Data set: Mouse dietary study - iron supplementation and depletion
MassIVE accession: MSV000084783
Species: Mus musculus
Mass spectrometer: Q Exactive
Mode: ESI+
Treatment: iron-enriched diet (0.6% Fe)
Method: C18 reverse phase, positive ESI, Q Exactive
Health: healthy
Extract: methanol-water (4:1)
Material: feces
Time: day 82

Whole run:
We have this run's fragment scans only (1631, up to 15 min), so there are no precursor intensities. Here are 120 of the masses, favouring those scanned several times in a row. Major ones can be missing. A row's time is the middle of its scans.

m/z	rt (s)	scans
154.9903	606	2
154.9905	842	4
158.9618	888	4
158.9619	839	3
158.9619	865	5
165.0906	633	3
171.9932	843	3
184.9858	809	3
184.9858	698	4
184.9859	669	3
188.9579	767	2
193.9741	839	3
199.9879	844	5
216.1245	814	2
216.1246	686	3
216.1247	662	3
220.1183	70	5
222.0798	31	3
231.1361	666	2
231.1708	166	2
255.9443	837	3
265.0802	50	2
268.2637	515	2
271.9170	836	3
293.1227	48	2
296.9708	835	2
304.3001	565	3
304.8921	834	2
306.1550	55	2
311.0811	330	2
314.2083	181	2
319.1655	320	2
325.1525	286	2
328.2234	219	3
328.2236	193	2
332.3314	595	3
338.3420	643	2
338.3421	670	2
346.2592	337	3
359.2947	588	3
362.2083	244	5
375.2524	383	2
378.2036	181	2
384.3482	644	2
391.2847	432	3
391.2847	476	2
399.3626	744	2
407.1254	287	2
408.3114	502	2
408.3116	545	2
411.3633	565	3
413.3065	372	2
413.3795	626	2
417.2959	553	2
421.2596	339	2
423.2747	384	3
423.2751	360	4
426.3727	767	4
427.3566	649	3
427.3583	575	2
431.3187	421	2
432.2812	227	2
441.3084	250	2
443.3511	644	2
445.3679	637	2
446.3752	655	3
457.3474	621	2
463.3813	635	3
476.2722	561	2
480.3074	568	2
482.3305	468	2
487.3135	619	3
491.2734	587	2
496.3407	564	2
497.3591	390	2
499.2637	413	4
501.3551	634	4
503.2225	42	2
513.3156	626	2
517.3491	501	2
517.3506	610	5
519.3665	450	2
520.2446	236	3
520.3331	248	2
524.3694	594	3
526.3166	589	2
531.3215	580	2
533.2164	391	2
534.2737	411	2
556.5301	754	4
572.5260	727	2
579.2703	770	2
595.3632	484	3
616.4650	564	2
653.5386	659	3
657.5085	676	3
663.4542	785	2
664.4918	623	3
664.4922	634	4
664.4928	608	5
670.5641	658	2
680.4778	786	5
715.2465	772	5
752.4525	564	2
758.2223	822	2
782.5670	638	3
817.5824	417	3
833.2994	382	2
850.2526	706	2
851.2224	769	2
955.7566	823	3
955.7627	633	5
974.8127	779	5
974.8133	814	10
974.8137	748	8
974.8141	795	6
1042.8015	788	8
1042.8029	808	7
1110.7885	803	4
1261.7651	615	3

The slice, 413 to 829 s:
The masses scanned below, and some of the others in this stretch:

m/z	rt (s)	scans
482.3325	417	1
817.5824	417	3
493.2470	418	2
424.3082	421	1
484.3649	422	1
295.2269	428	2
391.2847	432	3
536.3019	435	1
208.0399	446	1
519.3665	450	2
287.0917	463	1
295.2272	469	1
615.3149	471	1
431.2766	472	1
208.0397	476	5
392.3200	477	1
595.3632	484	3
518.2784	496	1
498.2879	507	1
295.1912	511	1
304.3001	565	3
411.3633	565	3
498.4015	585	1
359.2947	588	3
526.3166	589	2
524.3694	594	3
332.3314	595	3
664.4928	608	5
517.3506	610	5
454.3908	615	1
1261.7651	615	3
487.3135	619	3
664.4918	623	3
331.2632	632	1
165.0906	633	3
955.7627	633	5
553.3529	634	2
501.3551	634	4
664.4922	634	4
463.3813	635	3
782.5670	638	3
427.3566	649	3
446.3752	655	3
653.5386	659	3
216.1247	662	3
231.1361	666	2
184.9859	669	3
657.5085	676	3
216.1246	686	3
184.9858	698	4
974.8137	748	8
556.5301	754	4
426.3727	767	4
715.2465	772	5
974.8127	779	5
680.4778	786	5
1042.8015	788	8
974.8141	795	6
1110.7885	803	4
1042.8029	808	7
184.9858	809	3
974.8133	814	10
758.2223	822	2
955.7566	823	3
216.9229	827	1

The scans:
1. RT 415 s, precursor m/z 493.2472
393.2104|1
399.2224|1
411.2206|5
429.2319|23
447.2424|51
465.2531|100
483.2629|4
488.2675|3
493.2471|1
Neutral losses: CO to 465.2531, CH2O2 to 447.2424, CH2O2 + H2O to 429.2319. Candidate ion formulas, none certain: C23H41O9S+ 0.32; C32H33N2O3+ 0.13; C26H38ClN2O5+ 0.08. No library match.

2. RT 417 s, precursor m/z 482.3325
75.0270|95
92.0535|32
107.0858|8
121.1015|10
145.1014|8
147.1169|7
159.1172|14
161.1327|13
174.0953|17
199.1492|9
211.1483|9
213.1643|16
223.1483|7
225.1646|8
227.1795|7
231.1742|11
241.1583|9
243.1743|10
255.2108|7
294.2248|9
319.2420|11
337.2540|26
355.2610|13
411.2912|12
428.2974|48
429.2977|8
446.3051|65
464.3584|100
Small ions: 161.1327 C12H17+, 159.1172 C12H15+, 147.1169 C11H15+, 145.1014 C11H13+, 121.1015 C9H13+, 107.0858 C8H11+. Formula: undetermined. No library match.

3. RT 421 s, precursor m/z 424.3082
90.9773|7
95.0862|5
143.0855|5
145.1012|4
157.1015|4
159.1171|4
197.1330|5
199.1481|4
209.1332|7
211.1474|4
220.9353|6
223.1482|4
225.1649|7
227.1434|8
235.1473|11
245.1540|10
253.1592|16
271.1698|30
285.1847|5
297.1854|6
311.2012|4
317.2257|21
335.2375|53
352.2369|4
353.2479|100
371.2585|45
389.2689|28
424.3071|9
Tentatively 7-Ketodeoxycholic acid, CC(CCC(=O)O)C1CCC2C3C(=O)CC4CC(O)CCC4(C)C3CC(O)C12C (C24H38O5, [M+NH4]+). Class: Steroids and steroid derivatives.
Chance of each structure for C24H38O5 [M+NH4]+: 7-Ketodeoxycholic acid, CC(CCC(=O)O)C1CCC2C3C(=O)CC4CC(O)CCC4(C)C3CC(O)C12C: 0.65; none of these: 0.35
Annotated peaks: 95.0862 C7H11+; 143.0855 C11H11+; 157.1015 C12H13+; 159.1171 C12H15+; 197.1330 C15H17+; 199.1481 C15H19+; 209.1332 C16H17+; 223.1482 C17H19+; 225.1649 C17H21+; 227.1434 C16H19O+; 311.2012 C21H27O2+; 335.2375 C24H31O+; 353.2479 C24H33O2+; 371.2585 C24H35O3+ (loss of 2 H2O + NH3); 389.2689 C24H37O4+ (loss of H2O + NH3); 424.3071 C24H42NO5+ (precursor)

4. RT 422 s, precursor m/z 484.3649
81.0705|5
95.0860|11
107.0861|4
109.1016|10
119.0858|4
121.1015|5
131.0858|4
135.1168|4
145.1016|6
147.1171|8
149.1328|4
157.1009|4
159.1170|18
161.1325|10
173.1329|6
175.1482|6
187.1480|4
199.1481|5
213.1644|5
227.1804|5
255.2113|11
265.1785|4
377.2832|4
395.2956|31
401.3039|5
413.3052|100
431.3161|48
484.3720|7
Ion C27H50NO6+, likely [M+NH4]+ of C27H46O6; structure open. Class: Steroids and steroid derivatives.
Chance of each structure for C27H46O6 [M+NH4]+: CC(CCC(O)C(C)C(=O)O)C1CCC2C3C(O)CC4CC(O)CCC4(C)C3CC(O)C12C: 0.16; CC(CCCC(CO)C(=O)O)C1CCC2C3C(O)CC4CC(O)CCC4(C)C3CC(O)C12C: 0.15; CC(CC(O)CC(C)C1CCC2C3C(O)CC4CC(O)CCC4(C)C3CC(O)C12C)C(=O)O: 0.09; CC(CCCC(C)C1CCC2C3C(O)C(O)C4CC(O)CCC4(C)C3CC(O)C12C)C(=O)O: 0.04; CC(CCC(O)C(C)C1CCC2C3C(O)CC4CC(O)CCC4(C)C3CC(O)C12C)C(=O)O: 0.03; none of these: 0.53
Annotated peaks: 81.0705 C6H9+; 95.0860 C7H11+; 109.1016 C8H13+; 121.1015 C9H13+; 145.1016 C11H13+; 147.1171 C11H15+; 149.1328 C11H17+; 159.1170 C12H15+; 161.1325 C12H17+; 173.1329 C13H17+; 175.1482 C13H19+; 199.1481 C15H19+; 213.1644 C16H21+; 227.1804 C17H23+; 255.2113 C19H27+; 395.2956 C27H39O2+; 413.3052 C27H41O3+; 431.3161 C27H43O4+ (loss of 2 H2O + NH3)

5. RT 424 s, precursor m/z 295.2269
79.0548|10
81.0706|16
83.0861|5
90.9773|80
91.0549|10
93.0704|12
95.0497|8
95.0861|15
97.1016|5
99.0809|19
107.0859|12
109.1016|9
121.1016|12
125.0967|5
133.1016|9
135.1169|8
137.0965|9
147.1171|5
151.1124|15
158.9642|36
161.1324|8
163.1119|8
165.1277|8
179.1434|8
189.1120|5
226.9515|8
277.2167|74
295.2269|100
Composition C18H31O3+; not identified further.
Annotated peaks: 79.0548 C6H7+; 81.0706 C6H9+; 83.0861 C6H11+; 91.0549 C7H7+; 93.0704 C7H9+; 95.0497 C6H7O+; 95.0861 C7H11+; 97.1016 C7H13+ (loss of C11H18O3); 99.0809 C6H11O+ (loss of C12H20O2); 107.0859 C8H11+ (loss of C10H20O3); 109.1016 C8H13+ (loss of C10H18O3); 121.1016 C9H13+ (loss of C9H18O3); 125.0967 C8H13O+ (loss of C10H18O2); 133.1016 C10H13+ (loss of C8H18O3); 135.1169 C10H15+ (loss of C8H16O3); 137.0965 C9H13O+ (loss of C9H18O2); 147.1171 C11H15+ (loss of C7H16O3); 151.1124 C10H15O+ (loss of C8H16O2); 161.1324 C12H17+ (loss of C6H14O3); 163.1119 C11H15O+ (loss of C7H16O2); 165.1277 C11H17O+ (loss of C7H14O2); 179.1434 C12H19O+ (loss of C6H12O2); 277.2167 C18H29O2+ (loss of H2O); 295.2269 C18H31O3+ (precursor)

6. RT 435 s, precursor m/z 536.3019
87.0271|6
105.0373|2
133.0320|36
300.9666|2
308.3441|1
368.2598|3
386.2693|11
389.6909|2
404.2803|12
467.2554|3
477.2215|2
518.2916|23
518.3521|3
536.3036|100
Neutral losses: H2O to 518.2916. Candidate ion formulas, none certain: C27H47NNaO6S+ 0.82. The first would be C27H47NO6S as [M+Na]+. If C27H47NNaO6S+: fragment formulas: 518.2916 C27H45NNaO5S+, 404.2803 C24H38NO4+, 386.2693 C24H36NO3+, 133.0320 C5H9O2S+, 105.0373 C4H9OS+, 87.0271 C4H7S+. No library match.

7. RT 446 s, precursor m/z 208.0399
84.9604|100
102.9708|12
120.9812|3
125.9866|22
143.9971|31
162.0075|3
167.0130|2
Reads as calcium adduct ion (CaC7H10N3O2+).

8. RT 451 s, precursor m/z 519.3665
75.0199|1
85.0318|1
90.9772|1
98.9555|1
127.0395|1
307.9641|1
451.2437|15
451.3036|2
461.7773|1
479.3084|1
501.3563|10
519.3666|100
Neutral losses: H2O to 501.3563, C5H8 to 451.3036. Small ions: 127.0395 C6H7O3+. Formula: undetermined. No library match.

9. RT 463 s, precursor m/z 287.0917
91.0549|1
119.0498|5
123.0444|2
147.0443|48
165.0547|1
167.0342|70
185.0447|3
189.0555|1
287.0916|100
[M+H]+ of C16H14O5, probably Sakuranetin, COc1cc(O)c2c(c1)OC(c1ccc(O)cc1)CC2=O. Class: Flavonoids.
Chance of each structure for C16H14O5 [M+H]+: Sakuranetin, COc1cc(O)c2c(c1)OC(c1ccc(O)cc1)CC2=O: 0.74; none of these: 0.26
Annotated peaks: 119.0498 C8H7O+ (loss of C8H8O4); 147.0443 C9H7O2+ (loss of C7H8O3); 167.0342 C8H7O4+ (loss of C8H8O); 287.0916 C16H15O5+ (precursor)

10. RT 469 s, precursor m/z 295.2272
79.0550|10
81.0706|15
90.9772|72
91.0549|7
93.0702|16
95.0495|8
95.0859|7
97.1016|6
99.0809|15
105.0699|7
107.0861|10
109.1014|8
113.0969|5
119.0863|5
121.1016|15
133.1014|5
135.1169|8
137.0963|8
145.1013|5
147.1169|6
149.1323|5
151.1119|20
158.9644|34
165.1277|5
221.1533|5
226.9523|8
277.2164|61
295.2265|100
Composition C18H31O3+; not identified further.
Annotated peaks: 79.0550 C6H7+; 81.0706 C6H9+; 91.0549 C7H7+; 93.0702 C7H9+; 95.0495 C6H7O+; 95.0859 C7H11+; 97.1016 C7H13+ (loss of C11H18O3); 99.0809 C6H11O+ (loss of C12H20O2); 105.0699 C8H9+ (loss of C10H22O3); 107.0861 C8H11+ (loss of C10H20O3); 109.1014 C8H13+ (loss of C10H18O3); 113.0969 C7H13O+ (loss of C11H18O2); 119.0863 C9H11+ (loss of C9H20O3); 121.1016 C9H13+ (loss of C9H18O3); 133.1014 C10H13+ (loss of C8H18O3); 135.1169 C10H15+ (loss of C8H16O3); 137.0963 C9H13O+ (loss of C9H18O2); 145.1013 C11H13+; 147.1169 C11H15+ (loss of C7H16O3); 149.1323 C11H17+ (loss of C7H14O3); 151.1119 C10H15O+ (loss of C8H16O2); 165.1277 C11H17O+ (loss of C7H14O2); 221.1533 C14H21O2+ (loss of C4H10O); 277.2164 C18H29O2+ (loss of H2O); 295.2265 C18H31O3+ (precursor)

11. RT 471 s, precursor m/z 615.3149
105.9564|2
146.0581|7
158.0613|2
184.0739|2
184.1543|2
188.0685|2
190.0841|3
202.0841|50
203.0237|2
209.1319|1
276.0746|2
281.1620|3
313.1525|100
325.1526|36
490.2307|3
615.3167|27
[M+Na]+ of C33H44N4O6, probably Urobilinogen, CCC1=C(C)C(Cc2[nH]c(Cc3[nH]c(CC4NC(=O)C(C)=C4CC)c(C)c3CCC(=O)O)c(CCC(=O)O)c2C)NC1=O. Class: Tetrapyrroles and derivatives.
Chance of each structure for C33H44N4O6 [M+Na]+: Urobilinogen, CCC1=C(C)C(Cc2[nH]c(Cc3[nH]c(CC4NC(=O)C(C)=C4CC)c(C)c3CCC(=O)O)c(CCC(=O)O)c2C)NC1=O: 0.74; CCC1=C(C)C(Cc2[nH]c(Cc3[nH]c(CC4NC(=O)C(CC)=C4C)c(C)c3CCC(=O)O)c(CCC(=O)O)c2C)NC1=O: 0.08; none of these: 0.18
Annotated peaks: 146.0581 C7H9NNaO+; 202.0841 C10H13NNaO2+; 615.3167 C33H44N4NaO6+ (precursor)

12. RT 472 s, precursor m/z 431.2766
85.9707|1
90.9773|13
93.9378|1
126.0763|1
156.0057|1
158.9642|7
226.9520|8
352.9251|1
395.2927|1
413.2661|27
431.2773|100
[M+Na]+ of C24H40O5; a weak lead is cholic acid, CC(CCC(=O)O)C1CCC2C3C(O)CC4CC(O)CCC4(C)C3CC(O)C12C or something close to it.

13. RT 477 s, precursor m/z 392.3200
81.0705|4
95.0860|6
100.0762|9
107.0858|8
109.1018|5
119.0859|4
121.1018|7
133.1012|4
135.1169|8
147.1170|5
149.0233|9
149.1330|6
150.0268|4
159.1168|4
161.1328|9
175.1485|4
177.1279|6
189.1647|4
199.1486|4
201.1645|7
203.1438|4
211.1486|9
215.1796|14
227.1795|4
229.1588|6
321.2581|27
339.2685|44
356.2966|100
Small ions: 161.1328 C12H17+, 149.1330 C11H17+, 147.1170 C11H15+, 135.1169 C10H15+, 121.1018 C9H13+, 109.1018 C8H13+, 107.0858 C8H11+, 100.0762 C5H10NO+, 95.0860 C7H11+. Formula: undetermined. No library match.

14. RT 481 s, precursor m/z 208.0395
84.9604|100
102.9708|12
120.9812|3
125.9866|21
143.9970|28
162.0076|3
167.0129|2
Reads as calcium adduct ion (CaC7H10N3O2+).

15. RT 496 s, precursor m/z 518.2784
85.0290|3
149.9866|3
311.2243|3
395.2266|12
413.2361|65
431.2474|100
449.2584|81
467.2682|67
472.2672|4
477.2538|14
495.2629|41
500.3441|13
Candidate ion formulas, none certain: C25H44NO8S+ 0.55. If C25H44NO8S+: assigned product ions: 477.2538 C23H41O8S+, 449.2584 C22H41O7S+, 431.2474 C22H39O6S+, 413.2361 C22H37O5S+, 395.2266 C22H35O4S+. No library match.

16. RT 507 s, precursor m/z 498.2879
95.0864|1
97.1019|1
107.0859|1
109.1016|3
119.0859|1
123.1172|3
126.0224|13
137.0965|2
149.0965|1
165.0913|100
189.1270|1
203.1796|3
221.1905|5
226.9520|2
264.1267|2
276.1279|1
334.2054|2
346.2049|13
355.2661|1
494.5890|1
Ion C26H44NO6S+, likely [M+H]+ of C26H43NO6S; structure open. Class: Prenol lipids.
Chance of each structure for C26H43NO6S [M+H]+: Cc1c(C)c2c(c(C)c1O)CCC(C)(CCCC(C)CCCC(C)C(=O)NCCS(=O)(=O)O)O2 (in silico): 0.16; none of these: 0.84
Annotated peaks: 126.0224 C2H8NO3S+; 165.0913 C10H13O2+; 221.1905 C15H25O+; 346.2049 C17H32NO4S+ (loss of C9H12O2)

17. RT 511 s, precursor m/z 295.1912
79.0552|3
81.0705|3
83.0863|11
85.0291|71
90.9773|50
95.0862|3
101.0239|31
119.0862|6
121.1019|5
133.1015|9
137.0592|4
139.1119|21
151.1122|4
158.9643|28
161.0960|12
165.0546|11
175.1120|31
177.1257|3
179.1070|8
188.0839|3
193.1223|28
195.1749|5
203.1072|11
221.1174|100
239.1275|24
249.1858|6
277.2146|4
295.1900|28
Ion C17H27O4+, likely [M+H]+ of C17H26O4; structure open.
Annotated peaks: 83.0863 C6H11+; 85.0291 C4H5O2+; 101.0239 C4H5O3+ (loss of C13H22O); 119.0862 C9H11+ (loss of C8H16O4); 121.1019 C9H13+ (loss of C8H14O4); 133.1015 C10H13+ (loss of C7H14O4); 137.0592 C8H9O2+ (loss of C9H18O2); 139.1119 C9H15O+ (loss of C8H12O3); 151.1122 C10H15O+ (loss of C7H12O3); 161.0960 C11H13O+ (loss of C6H14O3); 165.0546 C9H9O3+ (loss of C8H18O); 175.1120 C12H15O+ (loss of C5H12O3); 179.1070 C11H15O2+ (loss of C6H12O2); 193.1223 C12H17O2+ (loss of C5H10O2); 195.1749 C13H23O+ (loss of C4H4O3); 221.1174 C13H17O3+ (loss of C4H10O); 239.1275 C13H19O4+ (loss of C4H8); 249.1858 C16H25O2+ (loss of CH2O2); 295.1900 C17H27O4+ (precursor)

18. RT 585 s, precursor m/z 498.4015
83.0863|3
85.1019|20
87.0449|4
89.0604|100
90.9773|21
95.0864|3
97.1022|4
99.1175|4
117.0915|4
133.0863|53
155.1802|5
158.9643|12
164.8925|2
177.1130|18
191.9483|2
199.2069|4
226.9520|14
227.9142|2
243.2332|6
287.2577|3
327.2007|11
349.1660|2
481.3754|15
[M+NH4]+ of C25H52O8; a weak lead is CCCCCCCCCCCOCCOCCOCCOCCOCCOCCOCCO or something close to it. Class: Organooxygen compounds.
Annotated peaks: 85.1019 C6H13+; 89.0604 C4H9O2+; 99.1175 C7H15+; 117.0915 C6H13O2+; 133.0863 C6H13O3+; 155.1802 C11H23+; 177.1130 C8H17O4+; 199.2069 C13H27O+; 243.2332 C15H31O2+; 481.3754 C25H53O8+ (loss of NH3)

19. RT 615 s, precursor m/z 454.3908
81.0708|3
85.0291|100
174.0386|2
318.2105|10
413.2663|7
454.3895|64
Composition C27H52NO4+; not identified further. Class: Fatty Acyls. This scan alone may not settle the call.
Annotated peaks: 85.0291 C4H5O2+; 454.3895 C27H52NO4+ (precursor)

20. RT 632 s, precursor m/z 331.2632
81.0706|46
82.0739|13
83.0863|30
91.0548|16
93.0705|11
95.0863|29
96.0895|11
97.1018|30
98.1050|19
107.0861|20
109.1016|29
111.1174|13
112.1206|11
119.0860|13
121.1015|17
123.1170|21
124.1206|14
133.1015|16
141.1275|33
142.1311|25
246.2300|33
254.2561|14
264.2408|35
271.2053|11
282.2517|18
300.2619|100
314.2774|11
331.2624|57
Composition C22H35O2+; not identified further.
Annotated peaks: 81.0706 C6H9+; 83.0863 C6H11+; 91.0548 C7H7+; 93.0705 C7H9+; 95.0863 C7H11+; 97.1018 C7H13+; 107.0861 C8H11+; 109.1016 C8H13+; 111.1174 C8H15+; 119.0860 C9H11+; 121.1015 C9H13+; 123.1170 C9H15+; 133.1015 C10H13+ (loss of C12H22O2); 141.1275 C9H17O+ (loss of C13H18O); 271.2053 C19H27O+ (loss of C3H8O); 331.2624 C22H35O2+ (precursor)

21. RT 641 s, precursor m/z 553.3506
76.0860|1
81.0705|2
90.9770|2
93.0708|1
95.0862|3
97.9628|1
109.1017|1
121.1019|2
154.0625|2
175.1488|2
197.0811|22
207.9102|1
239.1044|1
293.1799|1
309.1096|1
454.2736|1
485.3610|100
Candidate ion formulas, none certain: C27H54O9P+ 0.72. The first would be C27H53O9P as [M+H]+. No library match.

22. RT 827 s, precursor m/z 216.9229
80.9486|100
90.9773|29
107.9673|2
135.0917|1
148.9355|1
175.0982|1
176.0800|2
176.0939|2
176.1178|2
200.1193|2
Likely inorganic or metal-containing ion.

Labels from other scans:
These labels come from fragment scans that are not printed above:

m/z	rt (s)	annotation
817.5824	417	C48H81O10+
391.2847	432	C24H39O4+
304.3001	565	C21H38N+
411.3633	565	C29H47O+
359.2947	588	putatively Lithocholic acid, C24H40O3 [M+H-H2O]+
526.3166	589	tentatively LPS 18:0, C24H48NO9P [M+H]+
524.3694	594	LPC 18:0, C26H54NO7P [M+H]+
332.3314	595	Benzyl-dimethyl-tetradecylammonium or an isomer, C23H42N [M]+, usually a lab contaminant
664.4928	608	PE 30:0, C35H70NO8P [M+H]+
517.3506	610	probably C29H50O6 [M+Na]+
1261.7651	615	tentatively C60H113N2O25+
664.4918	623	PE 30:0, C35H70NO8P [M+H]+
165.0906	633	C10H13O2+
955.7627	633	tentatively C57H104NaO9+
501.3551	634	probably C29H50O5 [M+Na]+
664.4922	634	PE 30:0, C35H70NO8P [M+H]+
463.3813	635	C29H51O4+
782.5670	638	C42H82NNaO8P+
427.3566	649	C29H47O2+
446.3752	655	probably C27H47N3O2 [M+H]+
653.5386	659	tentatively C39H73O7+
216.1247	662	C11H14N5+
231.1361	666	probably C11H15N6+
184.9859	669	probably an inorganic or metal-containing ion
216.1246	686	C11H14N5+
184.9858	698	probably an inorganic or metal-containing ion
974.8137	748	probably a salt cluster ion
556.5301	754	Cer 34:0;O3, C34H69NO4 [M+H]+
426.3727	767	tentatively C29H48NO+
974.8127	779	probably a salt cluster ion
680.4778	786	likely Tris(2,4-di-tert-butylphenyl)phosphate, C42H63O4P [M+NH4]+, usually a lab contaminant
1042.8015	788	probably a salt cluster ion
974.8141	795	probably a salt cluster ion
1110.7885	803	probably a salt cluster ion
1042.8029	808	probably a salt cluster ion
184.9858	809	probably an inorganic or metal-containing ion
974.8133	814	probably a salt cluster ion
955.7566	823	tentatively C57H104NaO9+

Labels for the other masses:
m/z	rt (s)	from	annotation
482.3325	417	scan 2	unknown
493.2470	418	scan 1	unknown
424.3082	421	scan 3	tentatively 7-Ketodeoxycholic acid, C24H38O5 [M+NH4]+
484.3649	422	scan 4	probably C27H46O6 [M+NH4]+
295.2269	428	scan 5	C18H31O3+
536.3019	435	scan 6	unknown
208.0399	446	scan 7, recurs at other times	probably a calcium adduct ion (perhaps background, or a peak's tail)
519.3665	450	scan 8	unknown
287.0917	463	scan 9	likely Sakuranetin, C16H14O5 [M+H]+
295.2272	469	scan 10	C18H31O3+
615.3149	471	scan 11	likely Urobilinogen, C33H44N4O6 [M+Na]+
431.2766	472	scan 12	tentatively cholic acid or an isomer, C24H40O5 [M+Na]+
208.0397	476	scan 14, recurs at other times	probably a calcium adduct ion (perhaps background, or a peak's tail)
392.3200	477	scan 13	unknown
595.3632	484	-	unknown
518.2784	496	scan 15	unknown
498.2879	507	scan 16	probably C26H43NO6S [M+H]+
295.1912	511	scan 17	probably C17H26O4 [M+H]+
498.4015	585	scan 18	tentatively CCCCCCCCCCCOCCOCCOCCOCCOCCOCCOCCO or an isomer, C25H52O8 [M+NH4]+, usually a lab contaminant
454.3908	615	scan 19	probably C27H52NO4+
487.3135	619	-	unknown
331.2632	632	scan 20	C22H35O2+
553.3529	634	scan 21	unknown
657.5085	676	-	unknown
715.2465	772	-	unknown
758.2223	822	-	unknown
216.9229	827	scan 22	probably an inorganic or metal-containing ion